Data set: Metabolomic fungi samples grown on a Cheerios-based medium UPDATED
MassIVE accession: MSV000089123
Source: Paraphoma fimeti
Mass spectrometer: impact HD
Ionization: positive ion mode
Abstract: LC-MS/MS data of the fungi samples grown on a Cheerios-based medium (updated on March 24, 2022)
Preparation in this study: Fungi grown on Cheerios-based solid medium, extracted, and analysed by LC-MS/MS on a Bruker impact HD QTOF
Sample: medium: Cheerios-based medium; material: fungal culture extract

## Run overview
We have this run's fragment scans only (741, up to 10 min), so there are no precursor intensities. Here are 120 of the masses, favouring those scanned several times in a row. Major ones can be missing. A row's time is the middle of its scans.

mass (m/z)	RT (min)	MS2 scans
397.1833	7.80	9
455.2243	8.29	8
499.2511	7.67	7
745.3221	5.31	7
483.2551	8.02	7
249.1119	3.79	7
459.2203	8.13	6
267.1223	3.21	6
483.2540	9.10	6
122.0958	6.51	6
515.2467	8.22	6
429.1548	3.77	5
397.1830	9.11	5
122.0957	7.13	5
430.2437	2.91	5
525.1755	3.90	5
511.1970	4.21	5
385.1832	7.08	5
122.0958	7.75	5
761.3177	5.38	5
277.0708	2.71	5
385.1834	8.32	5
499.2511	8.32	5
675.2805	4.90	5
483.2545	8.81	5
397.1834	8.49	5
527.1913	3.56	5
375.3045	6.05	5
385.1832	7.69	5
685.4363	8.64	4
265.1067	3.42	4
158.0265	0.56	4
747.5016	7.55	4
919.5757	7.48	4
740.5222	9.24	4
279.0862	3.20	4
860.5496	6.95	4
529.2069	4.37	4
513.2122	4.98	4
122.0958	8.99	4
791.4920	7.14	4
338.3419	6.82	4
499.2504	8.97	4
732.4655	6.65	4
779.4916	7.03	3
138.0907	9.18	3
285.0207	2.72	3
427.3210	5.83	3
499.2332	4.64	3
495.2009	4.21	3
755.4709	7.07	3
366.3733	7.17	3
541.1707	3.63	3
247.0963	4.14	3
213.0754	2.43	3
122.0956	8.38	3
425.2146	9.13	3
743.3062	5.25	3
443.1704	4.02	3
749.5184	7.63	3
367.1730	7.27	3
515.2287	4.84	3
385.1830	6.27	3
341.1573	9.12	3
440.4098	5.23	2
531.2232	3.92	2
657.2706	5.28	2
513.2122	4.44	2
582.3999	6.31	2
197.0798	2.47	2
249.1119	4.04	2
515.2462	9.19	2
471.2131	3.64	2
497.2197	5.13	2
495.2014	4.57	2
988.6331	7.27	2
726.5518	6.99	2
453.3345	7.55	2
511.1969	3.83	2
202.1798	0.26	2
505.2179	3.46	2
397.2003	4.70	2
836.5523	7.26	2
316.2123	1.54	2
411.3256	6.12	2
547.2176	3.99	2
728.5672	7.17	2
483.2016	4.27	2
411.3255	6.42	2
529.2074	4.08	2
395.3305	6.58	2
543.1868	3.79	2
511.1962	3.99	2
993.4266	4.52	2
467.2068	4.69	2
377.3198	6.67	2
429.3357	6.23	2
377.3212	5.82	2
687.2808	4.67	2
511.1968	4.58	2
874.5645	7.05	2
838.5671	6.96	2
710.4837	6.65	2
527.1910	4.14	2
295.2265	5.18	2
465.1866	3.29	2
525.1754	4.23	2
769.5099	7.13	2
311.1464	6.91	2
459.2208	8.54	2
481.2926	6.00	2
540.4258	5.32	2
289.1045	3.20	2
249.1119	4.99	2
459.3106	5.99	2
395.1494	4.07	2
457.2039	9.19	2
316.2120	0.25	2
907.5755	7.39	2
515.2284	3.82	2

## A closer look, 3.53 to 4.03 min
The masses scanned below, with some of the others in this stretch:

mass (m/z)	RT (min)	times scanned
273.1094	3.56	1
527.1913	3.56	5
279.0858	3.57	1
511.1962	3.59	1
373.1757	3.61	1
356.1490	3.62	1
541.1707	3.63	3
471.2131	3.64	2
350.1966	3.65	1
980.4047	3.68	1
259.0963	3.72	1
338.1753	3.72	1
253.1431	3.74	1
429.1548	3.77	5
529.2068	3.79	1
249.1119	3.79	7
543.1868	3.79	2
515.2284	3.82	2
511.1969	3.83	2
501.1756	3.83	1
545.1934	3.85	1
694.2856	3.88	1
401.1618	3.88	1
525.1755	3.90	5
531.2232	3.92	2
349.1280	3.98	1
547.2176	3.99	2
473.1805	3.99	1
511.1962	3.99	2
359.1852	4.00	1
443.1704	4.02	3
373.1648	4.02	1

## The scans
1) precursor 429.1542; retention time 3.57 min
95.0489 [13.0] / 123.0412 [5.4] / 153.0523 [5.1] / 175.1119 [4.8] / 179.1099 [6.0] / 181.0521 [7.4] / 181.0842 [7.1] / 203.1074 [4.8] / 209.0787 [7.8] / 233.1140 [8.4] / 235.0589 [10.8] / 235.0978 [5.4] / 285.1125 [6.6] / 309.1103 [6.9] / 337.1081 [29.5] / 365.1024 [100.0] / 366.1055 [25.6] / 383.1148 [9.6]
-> Best ion formula, uncertain: C23H25O8+. Confidence 0.83.
Peak assignments: m/z 365.1024 C21H17O6+ | m/z 337.1081 C20H17O5+ loss of C3H8O3 | m/z 309.1103 C19H17O4+ loss of C4H8O4 | m/z 285.1125 C17H17O4+ loss of C6H8O4 | m/z 235.0589 C12H11O5+ loss of C11H14O3 | m/z 209.0787 C11H13O4+ | m/z 203.1074 C13H15O2+ | m/z 181.0842 C10H13O3+ | m/z 175.1119 C12H15O+ | m/z 95.0489 C6H7O+

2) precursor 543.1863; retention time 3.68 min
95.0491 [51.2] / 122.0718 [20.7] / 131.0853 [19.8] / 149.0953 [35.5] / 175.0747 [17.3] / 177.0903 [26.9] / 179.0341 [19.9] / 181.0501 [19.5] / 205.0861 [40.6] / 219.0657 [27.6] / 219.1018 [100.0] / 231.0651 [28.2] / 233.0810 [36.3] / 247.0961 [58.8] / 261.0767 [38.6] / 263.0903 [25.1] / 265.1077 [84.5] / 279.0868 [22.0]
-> Small ions: 131.0853 C10H11+. Tentative formulas, best first: C28H31O11+, score 0.42. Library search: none.

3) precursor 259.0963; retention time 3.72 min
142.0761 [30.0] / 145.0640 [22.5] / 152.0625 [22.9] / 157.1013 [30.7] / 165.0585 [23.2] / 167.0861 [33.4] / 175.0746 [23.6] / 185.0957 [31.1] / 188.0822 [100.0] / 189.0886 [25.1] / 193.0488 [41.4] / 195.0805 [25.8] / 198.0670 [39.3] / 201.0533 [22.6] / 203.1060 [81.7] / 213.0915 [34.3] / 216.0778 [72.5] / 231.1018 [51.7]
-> The ion is C15H15O4+. Confidence 1.00.
Peak assignments: m/z 231.1018 C14H15O3+ loss of CO | m/z 216.0778 C13H12O3+• | m/z 213.0915 C14H13O2+ loss of CH2O2 | m/z 203.1060 C13H15O2+ loss of C2O2 | m/z 201.0533 C12H9O3+ loss of C3H6O | m/z 198.0670 C13H10O2+• | m/z 195.0805 C14H11O+ loss of CH2O2 + H2O | m/z 193.0488 C10H9O4+ loss of C5H6 | m/z 188.0822 C12H12O2+• | m/z 185.0957 C13H13O+ loss of C2H2O3 | m/z 175.0746 C11H11O2+ loss of C4H4O2 | m/z 167.0861 C13H11+ loss of C2H4O4 | m/z 157.1013 C12H13+ loss of C3H2O4 | m/z 152.0625 C12H8+• | m/z 145.0640 C10H9O+ loss of C5H6O3 | m/z 142.0761 C11H10+•

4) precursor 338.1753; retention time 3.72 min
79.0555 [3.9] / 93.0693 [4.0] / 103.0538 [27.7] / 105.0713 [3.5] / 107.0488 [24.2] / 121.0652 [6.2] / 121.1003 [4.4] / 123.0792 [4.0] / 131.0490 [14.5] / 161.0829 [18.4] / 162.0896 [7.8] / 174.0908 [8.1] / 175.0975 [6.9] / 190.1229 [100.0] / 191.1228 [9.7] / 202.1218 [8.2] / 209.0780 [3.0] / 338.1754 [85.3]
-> C21H24NO3+; most likely C21H23NO3 as [M+H]+. No structure assigned. Confidence 0.82.
Candidates for C21H23NO3 [M+H]+, with the chance of each: (2-morpholin-4-yl-1-phenylethyl) (E)-3-phenylprop-2-enoate, O=C(C=Cc1ccccc1)OC(CN1CCOCC1)c1ccccc1: 31% | not listed: 69%
Peak assignments: m/z 338.1754 C21H24NO3+ precursor | m/z 202.1218 C13H16NO+ loss of C8H8O2 | m/z 190.1229 C12H16NO+ loss of C9H8O2 | m/z 174.0908 C11H12NO+ loss of C10H12O2 | m/z 162.0896 C10H12NO+ loss of C11H12O2 | m/z 161.0829 C10H11NO+• | m/z 131.0490 C9H7O+ | m/z 121.1003 C9H13+ | m/z 121.0652 C8H9O+ | m/z 107.0488 C7H7O+ | m/z 103.0538 C8H7+ | m/z 93.0693 C7H9+

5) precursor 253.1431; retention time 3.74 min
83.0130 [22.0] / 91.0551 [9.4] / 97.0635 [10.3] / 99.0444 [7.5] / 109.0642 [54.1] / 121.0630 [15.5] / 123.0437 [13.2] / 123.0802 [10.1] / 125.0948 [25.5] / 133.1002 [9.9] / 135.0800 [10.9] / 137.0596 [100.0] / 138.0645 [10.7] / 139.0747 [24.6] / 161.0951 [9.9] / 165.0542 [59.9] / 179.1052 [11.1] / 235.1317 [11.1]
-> The ion is C14H21O4+. Confidence 1.00.
Peak assignments: m/z 235.1317 C14H19O3+ loss of H2O | m/z 179.1052 C11H15O2+ loss of C3H6O2 | m/z 165.0542 C9H9O3+ loss of C5H12O | m/z 161.0951 C11H13O+ loss of C3H8O3 | m/z 139.0747 C8H11O2+ loss of C6H10O2 | m/z 135.0800 C9H11O+ loss of C5H10O3 | m/z 133.1002 C10H13+ loss of C4H8O4 | m/z 125.0948 C8H13O+ loss of C6H8O3 | m/z 109.0642 C7H9O+ loss of C7H12O3 | m/z 99.0444 C5H7O2+ loss of C9H14O2 | m/z 97.0635 C6H9O+ loss of C8H12O3 | m/z 91.0551 C7H7+ loss of C7H14O4 | m/z 83.0130 C4H3O2+ loss of C10H18O2

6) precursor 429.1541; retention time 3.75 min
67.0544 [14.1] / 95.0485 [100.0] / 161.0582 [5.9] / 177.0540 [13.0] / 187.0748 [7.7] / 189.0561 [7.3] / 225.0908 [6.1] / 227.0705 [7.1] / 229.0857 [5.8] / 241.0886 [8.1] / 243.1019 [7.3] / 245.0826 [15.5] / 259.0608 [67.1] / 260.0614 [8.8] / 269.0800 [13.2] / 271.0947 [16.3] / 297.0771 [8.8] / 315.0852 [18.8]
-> Best ion formula, uncertain: C23H25O8+. Confidence 0.83.
Peak assignments: m/z 315.0852 C17H15O6+ loss of C6H10O2 | m/z 271.0947 C16H15O4+ loss of C7H10O4 | m/z 269.0800 C16H13O4+ loss of C7H12O4 | m/z 259.0608 C14H11O5+ loss of C9H14O3 | m/z 243.1019 C15H15O3+ loss of C8H10O5 | m/z 229.0857 C14H13O3+ | m/z 227.0705 C14H11O3+ | m/z 225.0908 C15H13O2+ | m/z 187.0748 C12H11O2+ | m/z 177.0540 C10H9O3+ | m/z 161.0582 C10H9O2+ | m/z 95.0485 C6H7O+ | m/z 67.0544 C5H7+

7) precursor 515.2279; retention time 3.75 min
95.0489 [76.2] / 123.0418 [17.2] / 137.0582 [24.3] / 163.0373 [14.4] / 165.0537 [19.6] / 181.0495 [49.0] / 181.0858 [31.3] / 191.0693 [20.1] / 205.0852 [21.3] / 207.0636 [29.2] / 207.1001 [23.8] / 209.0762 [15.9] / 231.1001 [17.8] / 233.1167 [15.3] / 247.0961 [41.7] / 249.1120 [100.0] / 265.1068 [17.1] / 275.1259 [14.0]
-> Best ion formula, uncertain: C28H35O9+. Confidence 0.81.
Candidates for C28H34O9 [M+H]+, with the chance of each: CC=CC=CC(O)=C1C(=O)C(C)=C(O)C2(C)OC3(O)C(C)(O)C(=O)C(C(=O)CCC=CC)=C(O)C3(C)C12: 14% | not listed: 86%
Peak assignments: m/z 275.1259 C16H19O4+ | m/z 265.1068 C14H17O5+ | m/z 249.1120 C14H17O4+ | m/z 247.0961 C14H15O4+ | m/z 233.1167 C14H17O3+ | m/z 231.1001 C14H15O3+ | m/z 207.1001 C12H15O3+ | m/z 207.0636 C11H11O4+ | m/z 205.0852 C12H13O3+ | m/z 191.0693 C11H11O3+ | m/z 181.0858 C10H13O3+ | m/z 181.0495 C9H9O4+ | m/z 165.0537 C9H9O3+ | m/z 163.0373 C9H7O3+ | m/z 95.0489 C6H7O+

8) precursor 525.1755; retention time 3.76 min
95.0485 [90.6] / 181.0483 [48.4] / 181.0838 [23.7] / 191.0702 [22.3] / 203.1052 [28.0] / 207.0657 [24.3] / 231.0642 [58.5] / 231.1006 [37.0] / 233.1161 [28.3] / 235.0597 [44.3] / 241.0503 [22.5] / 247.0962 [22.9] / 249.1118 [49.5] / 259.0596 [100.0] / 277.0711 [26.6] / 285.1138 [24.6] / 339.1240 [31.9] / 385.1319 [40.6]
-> Best ion formula, uncertain: C28H29O10+. Confidence 0.59.
Peak assignments: m/z 339.1240 C20H19O5+ loss of C8H10O5 | m/z 277.0711 C14H13O6+ | m/z 259.0596 C14H11O5+ | m/z 249.1118 C14H17O4+ | m/z 247.0962 C14H15O4+ | m/z 241.0503 C14H9O4+ | m/z 235.0597 C12H11O5+ | m/z 233.1161 C14H17O3+ | m/z 231.1006 C14H15O3+ | m/z 231.0642 C13H11O4+ | m/z 207.0657 C11H11O4+ | m/z 203.1052 C13H15O2+ | m/z 191.0702 C11H11O3+ | m/z 181.0483 C9H9O4+ | m/z 95.0485 C6H7O+

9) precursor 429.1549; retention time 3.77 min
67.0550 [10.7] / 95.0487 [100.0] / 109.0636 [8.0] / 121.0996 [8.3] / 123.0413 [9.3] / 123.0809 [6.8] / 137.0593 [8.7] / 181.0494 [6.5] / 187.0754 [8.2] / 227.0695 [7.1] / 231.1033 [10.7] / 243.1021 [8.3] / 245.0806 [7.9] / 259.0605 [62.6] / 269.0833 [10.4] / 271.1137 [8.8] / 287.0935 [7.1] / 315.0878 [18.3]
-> Best ion formula, uncertain: C23H25O8+. Confidence 0.62.
Peak assignments: m/z 259.0605 C14H11O5+ loss of C9H14O3 | m/z 245.0806 C14H13O4+ loss of C9H12O4 | m/z 243.1021 C15H15O3+ loss of C8H10O5 | m/z 227.0695 C14H11O3+ | m/z 187.0754 C12H11O2+ | m/z 181.0494 C9H9O4+ | m/z 121.0996 C9H13+ | m/z 109.0636 C7H9O+ | m/z 95.0487 C6H7O+ | m/z 67.0550 C5H7+

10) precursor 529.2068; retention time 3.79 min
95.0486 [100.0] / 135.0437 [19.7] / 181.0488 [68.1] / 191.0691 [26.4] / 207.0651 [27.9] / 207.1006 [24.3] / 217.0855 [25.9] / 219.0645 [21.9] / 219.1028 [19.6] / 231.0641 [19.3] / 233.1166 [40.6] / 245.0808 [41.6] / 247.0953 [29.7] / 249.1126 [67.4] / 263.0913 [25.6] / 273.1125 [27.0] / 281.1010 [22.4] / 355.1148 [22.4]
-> C28H33O10+; most likely C28H32O10 as [M+H]+. No structure assigned. Confidence 0.78.
Peak assignments: m/z 355.1148 C20H19O6+ loss of C8H14O4 | m/z 281.1010 C14H17O6+ | m/z 273.1125 C16H17O4+ | m/z 263.0913 C14H15O5+ | m/z 249.1126 C14H17O4+ | m/z 247.0953 C14H15O4+ | m/z 245.0808 C14H13O4+ | m/z 233.1166 C14H17O3+ | m/z 231.0641 C13H11O4+ | m/z 219.0645 C12H11O4+ | m/z 217.0855 C13H13O3+ | m/z 207.1006 C12H15O3+ | m/z 207.0651 C11H11O4+ | m/z 191.0691 C11H11O3+ | m/z 181.0488 C9H9O4+ | m/z 135.0437 C8H7O2+ | m/z 95.0486 C6H7O+

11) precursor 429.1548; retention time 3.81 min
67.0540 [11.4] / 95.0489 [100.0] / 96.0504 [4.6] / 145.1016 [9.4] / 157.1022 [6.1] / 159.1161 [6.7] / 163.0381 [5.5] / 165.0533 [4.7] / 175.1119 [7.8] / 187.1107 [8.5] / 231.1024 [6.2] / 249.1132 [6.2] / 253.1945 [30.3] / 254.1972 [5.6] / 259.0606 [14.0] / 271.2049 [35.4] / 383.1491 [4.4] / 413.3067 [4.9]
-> Best ion formula, uncertain: C23H25O8+. Confidence 0.81.
Peak assignments: m/z 383.1491 C22H23O6+ loss of CH2O2 | m/z 259.0606 C14H11O5+ loss of C9H14O3 | m/z 231.1024 C14H15O3+ loss of C9H10O5 | m/z 187.1107 C13H15O+ | m/z 175.1119 C12H15O+ | m/z 165.0533 C9H9O3+ | m/z 163.0381 C9H7O3+ | m/z 159.1161 C12H15+ | m/z 145.1016 C11H13+ | m/z 95.0489 C6H7O+ | m/z 67.0540 C5H7+

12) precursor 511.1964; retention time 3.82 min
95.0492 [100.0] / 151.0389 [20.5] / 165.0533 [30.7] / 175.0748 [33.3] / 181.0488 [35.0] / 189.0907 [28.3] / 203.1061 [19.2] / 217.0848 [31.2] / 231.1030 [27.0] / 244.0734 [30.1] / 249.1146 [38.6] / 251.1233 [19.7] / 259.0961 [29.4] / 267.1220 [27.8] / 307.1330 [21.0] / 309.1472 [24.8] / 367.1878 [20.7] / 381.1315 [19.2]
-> Comes out with scan 10, and together they fit one molecule, C28H32O10, as [M+H]+ there and [M+H-H2O]+ here. The ion is then C28H31O9+.
Peak assignments: m/z 381.1315 C22H21O6+ loss of C6H10O3 | m/z 367.1878 C23H27O4+ loss of C5H4O5 | m/z 309.1472 C20H21O3+ | m/z 307.1330 C20H19O3+ | m/z 267.1220 C14H19O5+ | m/z 259.0961 C15H15O4+ | m/z 244.0734 C14H12O4+• | m/z 217.0848 C13H13O3+ | m/z 203.1061 C13H15O2+ | m/z 189.0907 C12H13O2+ | m/z 181.0488 C9H9O4+ | m/z 175.0748 C11H11O2+ | m/z 165.0533 C9H9O3+ | m/z 151.0389 C8H7O3+ | m/z 95.0492 C6H7O+

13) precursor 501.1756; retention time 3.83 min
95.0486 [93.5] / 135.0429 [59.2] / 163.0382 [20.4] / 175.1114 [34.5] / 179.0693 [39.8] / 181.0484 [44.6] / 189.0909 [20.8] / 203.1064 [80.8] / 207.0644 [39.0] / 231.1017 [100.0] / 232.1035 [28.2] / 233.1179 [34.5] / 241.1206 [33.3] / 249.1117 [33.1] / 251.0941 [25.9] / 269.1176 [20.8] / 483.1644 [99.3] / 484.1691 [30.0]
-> Best ion formula, uncertain: C26H29O10+. Confidence 0.76.
Peak assignments: m/z 483.1644 C26H27O9+ loss of H2O | m/z 269.1176 C17H17O3+ | m/z 249.1117 C14H17O4+ | m/z 241.1206 C16H17O2+ | m/z 233.1179 C14H17O3+ | m/z 231.1017 C14H15O3+ | m/z 207.0644 C11H11O4+ | m/z 203.1064 C13H15O2+ | m/z 189.0909 C12H13O2+ | m/z 181.0484 C9H9O4+ | m/z 179.0693 C10H11O3+ | m/z 175.1114 C12H15O+ | m/z 163.0382 C9H7O3+ | m/z 135.0429 C8H7O2+ | m/z 95.0486 C6H7O+

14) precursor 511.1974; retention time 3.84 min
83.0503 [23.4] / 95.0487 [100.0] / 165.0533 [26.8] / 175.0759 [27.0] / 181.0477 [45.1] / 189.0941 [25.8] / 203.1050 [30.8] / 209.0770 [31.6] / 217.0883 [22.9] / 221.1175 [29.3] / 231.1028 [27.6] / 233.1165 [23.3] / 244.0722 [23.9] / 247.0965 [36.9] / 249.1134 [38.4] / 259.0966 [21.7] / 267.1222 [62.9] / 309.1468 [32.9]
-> Appears at about the same time as scan 10, and the two masses fit one molecule, C28H32O10, as [M+H]+ there and [M+H-H2O]+ here. The ion is then C28H31O9+.
Peak assignments: m/z 309.1468 C20H21O3+ | m/z 267.1222 C14H19O5+ | m/z 259.0966 C15H15O4+ | m/z 247.0965 C14H15O4+ | m/z 244.0722 C14H12O4+• | m/z 233.1165 C14H17O3+ | m/z 221.1175 C13H17O3+ | m/z 203.1050 C13H15O2+ | m/z 181.0477 C9H9O4+ | m/z 175.0759 C11H11O2+ | m/z 165.0533 C9H9O3+ | m/z 95.0487 C6H7O+

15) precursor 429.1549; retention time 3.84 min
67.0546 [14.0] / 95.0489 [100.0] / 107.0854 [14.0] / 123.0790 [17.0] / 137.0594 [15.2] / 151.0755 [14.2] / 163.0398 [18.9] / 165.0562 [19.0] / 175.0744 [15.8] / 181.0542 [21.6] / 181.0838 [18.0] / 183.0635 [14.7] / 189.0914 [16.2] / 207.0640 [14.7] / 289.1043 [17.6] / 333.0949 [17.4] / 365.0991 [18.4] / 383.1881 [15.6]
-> Best ion formula, uncertain: C23H25O8+. Confidence 0.57.
Peak assignments: m/z 365.0991 C21H17O6+ | m/z 333.0949 C17H17O7+ loss of C6H8O | m/z 289.1043 C16H17O5+ loss of C7H8O3 | m/z 207.0640 C11H11O4+ | m/z 189.0914 C12H13O2+ | m/z 183.0635 C9H11O4+ | m/z 175.0744 C11H11O2+ | m/z 151.0755 C9H11O2+ | m/z 107.0854 C8H11+ | m/z 95.0489 C6H7O+ | m/z 67.0546 C5H7+

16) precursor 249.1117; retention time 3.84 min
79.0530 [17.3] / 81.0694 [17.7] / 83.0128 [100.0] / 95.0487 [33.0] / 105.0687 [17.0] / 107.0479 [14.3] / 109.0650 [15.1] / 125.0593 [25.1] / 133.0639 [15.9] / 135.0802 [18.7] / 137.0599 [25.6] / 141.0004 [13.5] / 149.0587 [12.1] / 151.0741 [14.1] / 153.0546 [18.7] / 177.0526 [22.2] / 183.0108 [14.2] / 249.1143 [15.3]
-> The ion is C14H17O4+. Confidence 0.99.
Peak assignments: m/z 177.0526 C10H9O3+ loss of C4H8O | m/z 153.0546 C8H9O3+ loss of C6H8O | m/z 151.0741 C9H11O2+ loss of C5H6O2 | m/z 149.0587 C9H9O2+ loss of C5H8O2 | m/z 135.0802 C9H11O+ loss of C5H6O3 | m/z 133.0639 C9H9O+ loss of C5H8O3 | m/z 125.0593 C7H9O2+ loss of C7H8O2 | m/z 109.0650 C7H9O+ loss of C7H8O3 | m/z 107.0479 C7H7O+ loss of C7H10O3 | m/z 105.0687 C8H9+ loss of C6H8O4 | m/z 95.0487 C6H7O+ loss of C8H10O3 | m/z 83.0128 C4H3O2+ loss of C10H14O2 | m/z 81.0694 C6H9+ loss of C8H8O4 | m/z 79.0530 C6H7+ loss of C8H10O4

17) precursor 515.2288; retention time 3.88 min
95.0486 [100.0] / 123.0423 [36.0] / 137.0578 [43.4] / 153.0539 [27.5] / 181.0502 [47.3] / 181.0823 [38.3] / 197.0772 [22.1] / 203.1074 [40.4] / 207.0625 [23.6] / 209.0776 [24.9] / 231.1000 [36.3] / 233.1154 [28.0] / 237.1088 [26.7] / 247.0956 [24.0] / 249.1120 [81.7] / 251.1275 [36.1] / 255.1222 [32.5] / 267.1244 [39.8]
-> Best ion formula, uncertain: C28H35O9+. Confidence 0.59.
Peak assignments: m/z 255.1222 C13H19O5+ | m/z 251.1275 C14H19O4+ | m/z 249.1120 C14H17O4+ | m/z 247.0956 C14H15O4+ | m/z 233.1154 C14H17O3+ | m/z 231.1000 C14H15O3+ | m/z 203.1074 C13H15O2+ | m/z 181.0502 C9H9O4+ | m/z 153.0539 C8H9O3+ | m/z 95.0486 C6H7O+

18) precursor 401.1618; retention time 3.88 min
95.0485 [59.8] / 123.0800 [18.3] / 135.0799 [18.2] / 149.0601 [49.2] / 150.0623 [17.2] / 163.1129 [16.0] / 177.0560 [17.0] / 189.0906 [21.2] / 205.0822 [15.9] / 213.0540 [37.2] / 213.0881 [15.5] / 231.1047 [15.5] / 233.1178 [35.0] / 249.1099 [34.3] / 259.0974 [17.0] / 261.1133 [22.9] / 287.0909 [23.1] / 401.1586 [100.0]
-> No confident formula. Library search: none.

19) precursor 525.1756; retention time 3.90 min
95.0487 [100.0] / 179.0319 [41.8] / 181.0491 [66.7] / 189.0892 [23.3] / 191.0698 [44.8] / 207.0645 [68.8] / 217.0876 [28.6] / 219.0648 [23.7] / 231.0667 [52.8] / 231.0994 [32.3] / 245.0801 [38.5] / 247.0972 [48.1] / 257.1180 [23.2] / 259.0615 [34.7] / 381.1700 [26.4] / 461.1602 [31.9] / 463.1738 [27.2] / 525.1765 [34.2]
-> Precursor loses CH2O2 + H2O to 461.1602. Tentative formulas, best first: C20H33N2O12S+, score 0.21. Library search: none.

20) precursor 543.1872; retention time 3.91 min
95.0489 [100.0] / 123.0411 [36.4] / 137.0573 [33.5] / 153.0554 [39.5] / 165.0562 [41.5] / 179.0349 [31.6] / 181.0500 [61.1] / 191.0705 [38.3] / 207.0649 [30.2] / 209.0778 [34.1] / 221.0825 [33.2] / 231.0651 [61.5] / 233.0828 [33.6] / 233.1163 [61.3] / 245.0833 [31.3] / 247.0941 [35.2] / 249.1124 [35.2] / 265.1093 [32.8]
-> No confident formula. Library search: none.

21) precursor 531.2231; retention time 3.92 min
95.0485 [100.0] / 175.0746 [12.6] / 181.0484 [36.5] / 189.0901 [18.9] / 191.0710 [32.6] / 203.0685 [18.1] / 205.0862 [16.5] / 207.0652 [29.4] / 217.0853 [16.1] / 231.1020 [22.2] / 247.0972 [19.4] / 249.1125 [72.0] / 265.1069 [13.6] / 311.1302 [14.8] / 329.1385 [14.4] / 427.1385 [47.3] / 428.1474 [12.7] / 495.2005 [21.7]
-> C28H35O10+; most likely C28H34O10 as [M+H]+. No structure assigned. Confidence 0.78.
Peak assignments: m/z 495.2005 C28H31O8+ loss of 2 H2O | m/z 428.1474 C23H24O8+• | m/z 427.1385 C23H23O8+ loss of C5H12O2 | m/z 329.1385 C19H21O5+ | m/z 311.1302 C12H23O9+ | m/z 265.1069 C14H17O5+ | m/z 249.1125 C14H17O4+ | m/z 247.0972 C14H15O4+ | m/z 231.1020 C14H15O3+ | m/z 217.0853 C13H13O3+ | m/z 207.0652 C11H11O4+ | m/z 205.0862 C12H13O3+ | m/z 203.0685 C12H11O3+ | m/z 191.0710 C11H11O3+ | m/z 189.0901 C12H13O2+ | m/z 181.0484 C9H9O4+ | m/z 175.0746 C11H11O2+ | m/z 95.0485 C6H7O+

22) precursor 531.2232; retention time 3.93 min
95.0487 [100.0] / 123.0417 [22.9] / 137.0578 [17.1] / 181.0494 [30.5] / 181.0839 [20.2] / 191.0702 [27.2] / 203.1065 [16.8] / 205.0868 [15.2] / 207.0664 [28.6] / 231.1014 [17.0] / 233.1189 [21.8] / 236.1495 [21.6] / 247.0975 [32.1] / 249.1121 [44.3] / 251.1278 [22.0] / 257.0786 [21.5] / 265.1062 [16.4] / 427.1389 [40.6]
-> Best ion formula, uncertain: C28H35O10+. Confidence 0.82.
Peak assignments: m/z 427.1389 C23H23O8+ loss of C5H12O2 | m/z 265.1062 C14H17O5+ | m/z 257.0786 C15H13O4+ | m/z 251.1278 C14H19O4+ | m/z 249.1121 C14H17O4+ | m/z 247.0975 C14H15O4+ | m/z 231.1014 C14H15O3+ | m/z 203.1065 C13H15O2+ | m/z 191.0702 C11H11O3+ | m/z 181.0839 C10H13O3+ | m/z 181.0494 C9H9O4+ | m/z 95.0487 C6H7O+

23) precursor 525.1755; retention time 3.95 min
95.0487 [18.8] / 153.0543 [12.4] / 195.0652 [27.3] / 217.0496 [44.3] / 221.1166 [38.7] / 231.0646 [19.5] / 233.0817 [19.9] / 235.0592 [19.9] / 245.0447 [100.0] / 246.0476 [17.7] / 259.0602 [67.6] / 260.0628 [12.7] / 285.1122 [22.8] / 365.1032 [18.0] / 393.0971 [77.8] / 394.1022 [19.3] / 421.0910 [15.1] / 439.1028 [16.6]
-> Tentative formulas, best first: C28H29O10+, score 0.47. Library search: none.

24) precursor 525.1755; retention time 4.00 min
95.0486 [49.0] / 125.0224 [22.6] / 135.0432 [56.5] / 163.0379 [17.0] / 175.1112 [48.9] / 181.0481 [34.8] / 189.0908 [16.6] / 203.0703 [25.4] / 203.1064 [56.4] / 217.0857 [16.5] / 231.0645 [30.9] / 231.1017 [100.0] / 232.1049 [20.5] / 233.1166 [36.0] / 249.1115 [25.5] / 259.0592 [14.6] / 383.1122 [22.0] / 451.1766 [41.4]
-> Tentative formulas, best first: C28H29O10+, score 0.38. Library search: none.

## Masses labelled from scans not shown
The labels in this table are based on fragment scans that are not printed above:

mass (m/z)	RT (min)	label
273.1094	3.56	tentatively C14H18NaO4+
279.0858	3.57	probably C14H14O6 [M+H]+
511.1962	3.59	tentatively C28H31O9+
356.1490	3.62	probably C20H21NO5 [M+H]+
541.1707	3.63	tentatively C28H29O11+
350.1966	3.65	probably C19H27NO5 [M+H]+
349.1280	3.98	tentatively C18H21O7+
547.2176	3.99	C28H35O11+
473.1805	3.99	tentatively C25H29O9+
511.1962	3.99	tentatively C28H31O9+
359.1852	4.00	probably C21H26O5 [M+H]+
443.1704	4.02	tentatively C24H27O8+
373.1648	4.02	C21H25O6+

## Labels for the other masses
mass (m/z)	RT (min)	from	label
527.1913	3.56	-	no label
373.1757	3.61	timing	probably [M+NH4]+ of the molecule that gives 356.1490 (C20H21NO5)
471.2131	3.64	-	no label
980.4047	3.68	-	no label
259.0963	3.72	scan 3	C15H15O4+
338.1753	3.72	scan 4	probably C21H23NO3 [M+H]+
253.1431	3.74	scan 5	C14H21O4+
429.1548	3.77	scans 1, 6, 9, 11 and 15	tentatively C23H25O8+
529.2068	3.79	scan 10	probably C28H32O10 [M+H]+
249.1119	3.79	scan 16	C14H17O4+
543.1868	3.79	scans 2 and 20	no label
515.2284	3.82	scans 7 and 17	tentatively C28H35O9+
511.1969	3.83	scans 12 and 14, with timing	probably [M+H-H2O]+ of the molecule that gives 529.2068 (C28H32O10)
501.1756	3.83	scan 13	tentatively C26H29O10+
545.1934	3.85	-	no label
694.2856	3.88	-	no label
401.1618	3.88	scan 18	no label
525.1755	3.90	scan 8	tentatively C28H29O10+
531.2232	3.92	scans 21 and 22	probably C28H34O10 [M+H]+

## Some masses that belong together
- At 3.62 min, 2 masses probably come from one molecule, C20H21NO5: 356.1490 [M+H]+ and 373.1757 [M+NH4]+.
- At 3.79 min, 2 masses probably come from one molecule, C28H32O10: 529.2068 [M+H]+ and 511.1969 [M+H-H2O]+.